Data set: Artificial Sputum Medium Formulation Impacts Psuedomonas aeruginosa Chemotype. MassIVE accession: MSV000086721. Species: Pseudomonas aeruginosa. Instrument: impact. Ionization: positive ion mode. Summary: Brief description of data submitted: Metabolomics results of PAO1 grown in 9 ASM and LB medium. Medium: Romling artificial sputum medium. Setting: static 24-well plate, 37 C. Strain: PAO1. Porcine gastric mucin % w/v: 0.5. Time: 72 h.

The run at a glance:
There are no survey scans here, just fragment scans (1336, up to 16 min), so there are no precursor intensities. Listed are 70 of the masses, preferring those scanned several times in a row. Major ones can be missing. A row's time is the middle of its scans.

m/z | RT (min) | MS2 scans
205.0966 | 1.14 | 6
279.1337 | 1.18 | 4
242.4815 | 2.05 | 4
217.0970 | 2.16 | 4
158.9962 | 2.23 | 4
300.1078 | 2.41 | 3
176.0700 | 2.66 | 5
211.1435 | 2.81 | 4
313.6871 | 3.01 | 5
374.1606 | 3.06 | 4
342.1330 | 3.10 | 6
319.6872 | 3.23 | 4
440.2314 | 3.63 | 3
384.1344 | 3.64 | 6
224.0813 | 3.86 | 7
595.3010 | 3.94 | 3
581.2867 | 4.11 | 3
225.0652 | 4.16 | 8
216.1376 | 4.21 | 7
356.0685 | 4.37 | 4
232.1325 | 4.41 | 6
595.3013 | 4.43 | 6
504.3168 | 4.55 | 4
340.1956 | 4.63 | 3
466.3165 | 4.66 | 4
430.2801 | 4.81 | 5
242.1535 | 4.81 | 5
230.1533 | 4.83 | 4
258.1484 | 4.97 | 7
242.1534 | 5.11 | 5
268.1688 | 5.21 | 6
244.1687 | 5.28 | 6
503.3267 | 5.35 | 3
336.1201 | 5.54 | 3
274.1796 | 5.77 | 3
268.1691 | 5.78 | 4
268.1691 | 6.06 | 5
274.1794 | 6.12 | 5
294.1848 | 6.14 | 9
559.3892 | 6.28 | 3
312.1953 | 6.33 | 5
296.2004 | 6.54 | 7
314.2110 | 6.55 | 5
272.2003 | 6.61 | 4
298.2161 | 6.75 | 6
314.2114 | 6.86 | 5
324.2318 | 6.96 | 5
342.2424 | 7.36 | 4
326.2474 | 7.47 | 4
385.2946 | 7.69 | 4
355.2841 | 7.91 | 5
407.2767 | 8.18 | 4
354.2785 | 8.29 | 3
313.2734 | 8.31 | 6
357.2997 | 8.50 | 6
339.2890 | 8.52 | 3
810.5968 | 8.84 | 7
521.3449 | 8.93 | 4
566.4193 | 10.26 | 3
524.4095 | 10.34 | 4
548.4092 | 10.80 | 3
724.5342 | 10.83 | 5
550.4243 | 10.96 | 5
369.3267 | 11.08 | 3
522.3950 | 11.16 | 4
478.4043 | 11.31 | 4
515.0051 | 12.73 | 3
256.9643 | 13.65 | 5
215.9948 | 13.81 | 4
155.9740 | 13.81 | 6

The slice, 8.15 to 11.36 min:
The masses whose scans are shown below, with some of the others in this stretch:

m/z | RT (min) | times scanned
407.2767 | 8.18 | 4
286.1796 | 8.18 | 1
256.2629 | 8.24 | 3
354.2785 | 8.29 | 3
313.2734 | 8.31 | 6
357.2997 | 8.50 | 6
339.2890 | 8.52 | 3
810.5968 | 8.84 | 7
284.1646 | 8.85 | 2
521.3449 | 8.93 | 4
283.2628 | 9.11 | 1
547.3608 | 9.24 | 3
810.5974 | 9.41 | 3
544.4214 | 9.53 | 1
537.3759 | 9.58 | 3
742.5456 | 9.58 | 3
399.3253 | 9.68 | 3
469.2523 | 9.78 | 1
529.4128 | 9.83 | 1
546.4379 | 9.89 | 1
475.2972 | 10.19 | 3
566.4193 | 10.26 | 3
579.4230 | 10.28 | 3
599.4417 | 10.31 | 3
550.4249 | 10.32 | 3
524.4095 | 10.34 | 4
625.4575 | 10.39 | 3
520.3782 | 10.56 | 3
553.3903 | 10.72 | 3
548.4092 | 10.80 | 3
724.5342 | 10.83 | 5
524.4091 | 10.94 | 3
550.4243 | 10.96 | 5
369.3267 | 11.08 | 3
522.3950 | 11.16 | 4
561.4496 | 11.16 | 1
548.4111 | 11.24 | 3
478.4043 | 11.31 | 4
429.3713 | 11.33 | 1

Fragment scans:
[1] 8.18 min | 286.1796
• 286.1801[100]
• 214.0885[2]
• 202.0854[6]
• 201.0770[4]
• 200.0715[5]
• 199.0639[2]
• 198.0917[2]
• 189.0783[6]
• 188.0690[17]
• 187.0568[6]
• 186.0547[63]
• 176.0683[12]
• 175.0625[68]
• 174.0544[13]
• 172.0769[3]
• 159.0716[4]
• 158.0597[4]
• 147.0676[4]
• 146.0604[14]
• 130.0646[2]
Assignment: C18H24NO2+; most likely C18H23NO2 as [M+H]+. No structure assigned. (p = 0.95). Class: Quinolines and derivatives.
Peak assignments: m/z 146.0604 C9H8NO+ (loss of C9H16O); m/z 158.0597 C10H8NO+ (loss of C8H16O); m/z 174.0544 C10H8NO2+ (loss of C8H16); m/z 175.0625 C10H9NO2+•; m/z 186.0547 C11H8NO2+ (loss of C7H16); m/z 200.0715 C12H10NO2+ (loss of C6H14); m/z 202.0854 C12H12NO2+ (loss of C6H12); m/z 286.1801 precursor

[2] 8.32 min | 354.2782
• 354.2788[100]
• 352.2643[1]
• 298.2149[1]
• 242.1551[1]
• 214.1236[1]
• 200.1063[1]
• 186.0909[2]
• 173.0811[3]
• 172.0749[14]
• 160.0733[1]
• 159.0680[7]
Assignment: C24H36NO+; most likely C24H35NO as [M+H]+. No structure assigned. (p = 0.99).
Ranked candidates for C24H35NO [M+H]+: CCCCCCCCC=CCCCCCc1cc(=O)c2ccccc2[nH]1 (in silico) (0.12); something else (0.88)
Peak assignments: m/z 159.0680 C10H9NO+•; m/z 172.0749 C11H10NO+ (loss of C13H26); m/z 186.0909 C12H12NO+ (loss of C12H24); m/z 200.1063 C13H14NO+ (loss of C11H22); m/z 214.1236 C14H16NO+ (loss of C10H20); m/z 242.1551 C16H20NO+ (loss of C8H16); m/z 354.2788 precursor

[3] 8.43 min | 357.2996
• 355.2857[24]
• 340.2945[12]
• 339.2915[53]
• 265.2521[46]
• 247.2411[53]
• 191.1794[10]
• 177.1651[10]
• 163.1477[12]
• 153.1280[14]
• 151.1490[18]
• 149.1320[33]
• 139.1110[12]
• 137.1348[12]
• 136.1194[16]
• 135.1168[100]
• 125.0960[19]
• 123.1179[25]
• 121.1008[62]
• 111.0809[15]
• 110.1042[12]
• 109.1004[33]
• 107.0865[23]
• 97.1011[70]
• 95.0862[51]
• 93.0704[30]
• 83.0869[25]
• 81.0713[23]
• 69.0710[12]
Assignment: [M+H]+ of MG 18:1, C21H40O4; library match, given at the level the spectrum supports. The chain is known only by its carbons and double bonds. Belongs to monoacylglycerol.
Peak assignments: m/z 93.0704 C7H9+; m/z 95.0862 C7H11+; m/z 97.1011 C7H13+; m/z 109.1004 C8H13+; m/z 111.0809 C7H11O+; m/z 121.1008 C9H13+; m/z 125.0960 C8H13O+; m/z 135.1168 C10H15+; m/z 139.1110 C9H15O+; m/z 149.1320 C11H17+; m/z 153.1280 C10H17O+; m/z 163.1477 C12H19+; m/z 191.1794 C14H23+; m/z 247.2411 C18H31+; m/z 265.2521 C18H33O+ (loss of C3H8O3)

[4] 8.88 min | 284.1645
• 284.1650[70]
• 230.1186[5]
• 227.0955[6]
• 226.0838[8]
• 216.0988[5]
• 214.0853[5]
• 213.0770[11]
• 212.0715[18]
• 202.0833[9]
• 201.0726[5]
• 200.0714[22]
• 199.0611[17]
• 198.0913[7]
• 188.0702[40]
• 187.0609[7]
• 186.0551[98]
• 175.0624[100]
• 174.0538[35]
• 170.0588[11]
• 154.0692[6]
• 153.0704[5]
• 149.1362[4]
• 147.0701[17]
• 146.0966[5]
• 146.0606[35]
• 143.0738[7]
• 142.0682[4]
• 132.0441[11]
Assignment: Level 4: C18H22NO2+.
Peak assignments: m/z 132.0441 C8H6NO+ (loss of C10H16O); m/z 146.0606 C9H8NO+ (loss of C9H14O); m/z 146.0966 C10H12N+ (loss of C8H10O2); m/z 153.0704 C12H9+ (loss of C6H13NO2); m/z 170.0588 C11H8NO+ (loss of C7H14O); m/z 174.0538 C10H8NO2+ (loss of C8H14); m/z 175.0624 C10H9NO2+•; m/z 186.0551 C11H8NO2+ (loss of C7H14); m/z 188.0702 C11H10NO2+ (loss of C7H12); m/z 198.0913 C13H12NO+ (loss of C5H10O); m/z 200.0714 C12H10NO2+ (loss of C6H12); m/z 212.0715 C13H10NO2+ (loss of C5H12); m/z 213.0770 C13H11NO2+•; m/z 214.0853 C13H12NO2+ (loss of C5H10); m/z 230.1186 C14H16NO2+ (loss of C4H6); m/z 284.1650 precursor

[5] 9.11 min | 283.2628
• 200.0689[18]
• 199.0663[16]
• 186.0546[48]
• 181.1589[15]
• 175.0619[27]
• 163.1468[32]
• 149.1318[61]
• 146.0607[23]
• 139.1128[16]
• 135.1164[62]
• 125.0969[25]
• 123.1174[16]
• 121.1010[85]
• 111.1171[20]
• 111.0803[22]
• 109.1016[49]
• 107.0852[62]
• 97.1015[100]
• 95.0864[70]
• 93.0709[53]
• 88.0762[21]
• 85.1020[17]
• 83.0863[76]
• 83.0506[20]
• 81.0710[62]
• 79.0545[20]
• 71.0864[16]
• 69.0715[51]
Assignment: The ion is C18H35O2+. (p = 1.00).
Peak assignments: m/z 71.0864 C5H11+; m/z 79.0545 C6H7+; m/z 83.0863 C6H11+; m/z 85.1020 C6H13+ (loss of C12H22O2); m/z 95.0864 C7H11+ (loss of C11H24O2); m/z 97.1015 C7H13+ (loss of C11H22O2); m/z 107.0852 C8H11+; m/z 109.1016 C8H13+ (loss of C10H22O2); m/z 111.0803 C7H11O+ (loss of C11H24O); m/z 111.1171 C8H15+ (loss of C10H20O2); m/z 121.1010 C9H13+; m/z 123.1174 C9H15+ (loss of C9H20O2); m/z 125.0969 C8H13O+ (loss of C10H22O); m/z 135.1164 C10H15+; m/z 149.1318 C11H17+; m/z 181.1589 C12H21O+ (loss of C6H14O)

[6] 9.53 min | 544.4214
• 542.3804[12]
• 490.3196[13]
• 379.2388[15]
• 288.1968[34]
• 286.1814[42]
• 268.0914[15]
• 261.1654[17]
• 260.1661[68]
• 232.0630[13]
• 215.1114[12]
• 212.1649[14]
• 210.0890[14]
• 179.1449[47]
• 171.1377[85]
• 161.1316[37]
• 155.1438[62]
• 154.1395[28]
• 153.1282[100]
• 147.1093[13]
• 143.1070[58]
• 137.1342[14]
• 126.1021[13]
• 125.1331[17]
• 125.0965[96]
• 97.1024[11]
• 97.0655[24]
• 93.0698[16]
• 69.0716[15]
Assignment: Fragments with one fitting formula: 161.1316 C12H17+, 155.1438 C10H19O+, 153.1282 C10H17O+, 143.1070 C8H15O2+, 125.1331 C9H17+, 125.0965 C8H13O+, 97.0655 C6H9O+, 93.0698 C7H9+.

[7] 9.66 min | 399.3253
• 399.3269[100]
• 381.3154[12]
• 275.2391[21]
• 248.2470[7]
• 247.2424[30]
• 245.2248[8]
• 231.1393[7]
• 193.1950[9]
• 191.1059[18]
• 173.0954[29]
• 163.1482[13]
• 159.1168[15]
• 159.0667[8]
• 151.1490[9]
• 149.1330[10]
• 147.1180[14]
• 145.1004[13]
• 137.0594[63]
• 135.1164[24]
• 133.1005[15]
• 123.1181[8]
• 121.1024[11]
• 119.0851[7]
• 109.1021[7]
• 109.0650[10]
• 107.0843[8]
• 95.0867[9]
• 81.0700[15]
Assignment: The ion is C27H43O2+. (p = 1.00). Class: Steroids and steroid derivatives.
Peak assignments: m/z 81.0700 C6H9+; m/z 109.0650 C7H9O+; m/z 109.1021 C8H13+; m/z 119.0851 C9H11+; m/z 133.1005 C10H13+; m/z 135.1164 C10H15+; m/z 137.0594 C8H9O2+; m/z 145.1004 C11H13+; m/z 149.1330 C11H17+; m/z 159.1168 C12H15+; m/z 163.1482 C12H19+; m/z 173.0954 C12H13O+; m/z 191.1059 C12H15O2+; m/z 193.1950 C14H25+; m/z 245.2248 C18H29+ (loss of C9H14O2); m/z 247.2424 C18H31+ (loss of C9H12O2); m/z 381.3154 C27H41O+ (loss of H2O); m/z 399.3269 precursor

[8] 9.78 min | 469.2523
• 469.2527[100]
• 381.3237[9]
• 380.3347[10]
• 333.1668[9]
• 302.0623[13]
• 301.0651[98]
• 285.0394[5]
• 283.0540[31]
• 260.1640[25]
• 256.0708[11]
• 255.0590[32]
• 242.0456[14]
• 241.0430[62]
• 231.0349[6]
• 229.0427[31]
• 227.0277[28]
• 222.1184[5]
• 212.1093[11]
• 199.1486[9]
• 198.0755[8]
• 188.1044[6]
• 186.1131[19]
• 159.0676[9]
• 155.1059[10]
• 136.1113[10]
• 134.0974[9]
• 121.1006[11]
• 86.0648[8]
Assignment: Fragments with one fitting formula: 136.1113 C9H14N+, 121.1006 C9H13+.

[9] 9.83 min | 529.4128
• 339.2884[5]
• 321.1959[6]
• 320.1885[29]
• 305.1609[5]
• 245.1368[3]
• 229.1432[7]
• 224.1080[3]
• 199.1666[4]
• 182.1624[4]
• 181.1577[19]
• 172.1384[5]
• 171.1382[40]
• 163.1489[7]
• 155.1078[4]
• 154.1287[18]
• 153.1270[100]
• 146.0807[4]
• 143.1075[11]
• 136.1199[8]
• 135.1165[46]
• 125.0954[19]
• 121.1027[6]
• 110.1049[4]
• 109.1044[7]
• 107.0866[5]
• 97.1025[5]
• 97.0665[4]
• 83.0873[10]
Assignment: Fragments with one fitting formula: 171.1382 C10H19O2+, 163.1489 C12H19+, 135.1165 C10H15+.

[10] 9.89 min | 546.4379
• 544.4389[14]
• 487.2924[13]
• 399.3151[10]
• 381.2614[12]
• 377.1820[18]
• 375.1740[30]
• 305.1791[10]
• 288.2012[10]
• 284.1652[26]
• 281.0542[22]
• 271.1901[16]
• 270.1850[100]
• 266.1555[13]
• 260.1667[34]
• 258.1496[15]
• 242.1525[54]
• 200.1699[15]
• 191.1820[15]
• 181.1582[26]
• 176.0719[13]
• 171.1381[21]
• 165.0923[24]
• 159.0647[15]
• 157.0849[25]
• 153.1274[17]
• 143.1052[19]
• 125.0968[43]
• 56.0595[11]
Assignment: Tentative formulas, best first: C30H60NO7+, score 0.13. Fragments with one fitting formula: 171.1381 C10H19O2+, 125.0968 C8H13O+.

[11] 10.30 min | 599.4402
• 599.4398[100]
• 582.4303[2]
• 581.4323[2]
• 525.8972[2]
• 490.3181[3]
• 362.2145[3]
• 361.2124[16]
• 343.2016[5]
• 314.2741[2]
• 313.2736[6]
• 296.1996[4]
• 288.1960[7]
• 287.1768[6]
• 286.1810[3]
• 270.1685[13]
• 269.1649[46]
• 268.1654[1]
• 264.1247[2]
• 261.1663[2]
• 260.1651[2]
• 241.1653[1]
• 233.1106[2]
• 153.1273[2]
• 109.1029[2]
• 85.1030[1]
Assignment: Formula only (level 4): ion C36H59N2O5+; adduct uncertain.
Peak assignments: m/z 260.1651 C16H22NO2+; m/z 269.1649 C17H21N2O+; m/z 286.1810 C18H24NO2+; m/z 287.1768 C17H23N2O2+; m/z 288.1960 C18H26NO2+; m/z 296.1996 C20H26NO+; m/z 313.2736 C19H37O3+; m/z 343.2016 C20H27N2O3+; m/z 361.2124 C20H29N2O4+; m/z 581.4323 C36H57N2O4+ (loss of H2O); m/z 599.4398 precursor

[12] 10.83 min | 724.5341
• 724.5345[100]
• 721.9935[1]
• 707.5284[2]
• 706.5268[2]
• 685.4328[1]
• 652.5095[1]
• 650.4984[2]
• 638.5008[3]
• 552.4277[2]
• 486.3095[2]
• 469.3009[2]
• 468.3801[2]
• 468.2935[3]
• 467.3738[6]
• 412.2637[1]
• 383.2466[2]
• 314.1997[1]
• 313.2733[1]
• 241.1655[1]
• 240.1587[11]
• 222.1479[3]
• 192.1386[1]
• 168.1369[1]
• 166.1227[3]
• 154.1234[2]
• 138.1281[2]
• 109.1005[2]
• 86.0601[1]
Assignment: Formula only (level 4): C41H73NO9, [M+H]+.
Peak assignments: m/z 86.0601 C4H8NO+; m/z 109.1005 C8H13+; m/z 138.1281 C9H16N+; m/z 154.1234 C9H16NO+; m/z 166.1227 C10H16NO+; m/z 192.1386 C12H18NO+; m/z 222.1479 C13H20NO2+; m/z 240.1587 C13H22NO3+; m/z 313.2733 C19H37O3+; m/z 383.2466 C24H33NO3+•; m/z 467.3738 C28H51O5+; m/z 468.2935 C25H42NO7+; m/z 469.3009 C25H43NO7+•; m/z 552.4277 C32H58NO6+ (loss of C9H16O3); m/z 638.5008 C37H68NO7+ (loss of C4H6O2); m/z 650.4984 C38H68NO7+ (loss of C3H6O2); m/z 706.5268 C41H72NO8+ (loss of H2O); m/z 707.5284 C41H73NO8+•; m/z 724.5345 precursor

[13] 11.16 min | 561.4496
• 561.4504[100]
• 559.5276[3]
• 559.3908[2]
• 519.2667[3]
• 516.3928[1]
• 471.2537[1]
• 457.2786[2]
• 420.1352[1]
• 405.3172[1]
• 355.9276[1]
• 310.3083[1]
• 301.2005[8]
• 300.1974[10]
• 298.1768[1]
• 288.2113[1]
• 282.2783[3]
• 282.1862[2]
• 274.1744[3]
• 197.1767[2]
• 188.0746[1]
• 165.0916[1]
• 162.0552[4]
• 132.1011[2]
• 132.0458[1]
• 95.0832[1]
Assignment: Precursor loses C2H7N to 516.3928. Fragments with one fitting formula: 165.0916 C10H13O2+.

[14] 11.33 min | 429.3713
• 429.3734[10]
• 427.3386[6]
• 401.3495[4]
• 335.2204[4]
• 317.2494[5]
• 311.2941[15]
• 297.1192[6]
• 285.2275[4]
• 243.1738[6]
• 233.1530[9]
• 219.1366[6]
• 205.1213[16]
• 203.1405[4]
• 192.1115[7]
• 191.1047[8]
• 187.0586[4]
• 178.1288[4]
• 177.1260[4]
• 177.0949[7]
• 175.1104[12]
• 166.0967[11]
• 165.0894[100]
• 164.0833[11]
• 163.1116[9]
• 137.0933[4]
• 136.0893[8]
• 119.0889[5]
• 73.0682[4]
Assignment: The ion is C29H49O2+.

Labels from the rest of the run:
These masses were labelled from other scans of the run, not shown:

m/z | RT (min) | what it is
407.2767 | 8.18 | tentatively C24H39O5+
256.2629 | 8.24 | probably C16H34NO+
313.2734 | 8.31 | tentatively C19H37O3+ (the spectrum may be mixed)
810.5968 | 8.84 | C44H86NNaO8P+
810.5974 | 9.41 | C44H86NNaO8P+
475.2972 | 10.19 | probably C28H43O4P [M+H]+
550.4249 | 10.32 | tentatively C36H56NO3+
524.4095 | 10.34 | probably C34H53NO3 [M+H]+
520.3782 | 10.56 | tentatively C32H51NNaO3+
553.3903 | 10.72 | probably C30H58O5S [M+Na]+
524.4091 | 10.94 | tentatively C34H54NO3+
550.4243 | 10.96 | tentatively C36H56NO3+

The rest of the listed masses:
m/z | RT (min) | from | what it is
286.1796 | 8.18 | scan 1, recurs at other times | probably C18H23NO2 [M+H]+ (perhaps background, or a peak's tail)
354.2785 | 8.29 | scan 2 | probably C24H35NO [M+H]+
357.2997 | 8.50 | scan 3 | putatively MG 18:1, C21H40O4 [M+H]+
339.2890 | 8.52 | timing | probably [M+H-H2O]+ of the molecule that gives 357.2997 (putatively MG 18:1)
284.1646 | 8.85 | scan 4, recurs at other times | C18H22NO2+ (perhaps background, or a peak's tail)
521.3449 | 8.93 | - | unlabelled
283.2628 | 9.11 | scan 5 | C18H35O2+
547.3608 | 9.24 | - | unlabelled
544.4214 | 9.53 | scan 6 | unlabelled
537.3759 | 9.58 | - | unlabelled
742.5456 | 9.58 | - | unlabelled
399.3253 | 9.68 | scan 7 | C27H43O2+
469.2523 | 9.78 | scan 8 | unlabelled
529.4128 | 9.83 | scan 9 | unlabelled
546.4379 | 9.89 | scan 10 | unlabelled
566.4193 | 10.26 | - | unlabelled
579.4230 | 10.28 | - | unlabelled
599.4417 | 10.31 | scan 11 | C36H59N2O5+
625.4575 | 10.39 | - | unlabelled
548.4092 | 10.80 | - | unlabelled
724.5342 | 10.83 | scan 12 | probably C41H73NO9 [M+H]+
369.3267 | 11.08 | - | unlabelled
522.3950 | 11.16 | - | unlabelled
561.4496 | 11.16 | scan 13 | unlabelled
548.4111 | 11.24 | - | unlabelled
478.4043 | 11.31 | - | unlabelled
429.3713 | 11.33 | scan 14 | probably C29H49O2+

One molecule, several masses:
- At 8.50 min, 2 masses probably come from one molecule, putatively MG 18:1 (C21H40O4): 357.2997 [M+H]+ and 339.2890 [M+H-H2O]+.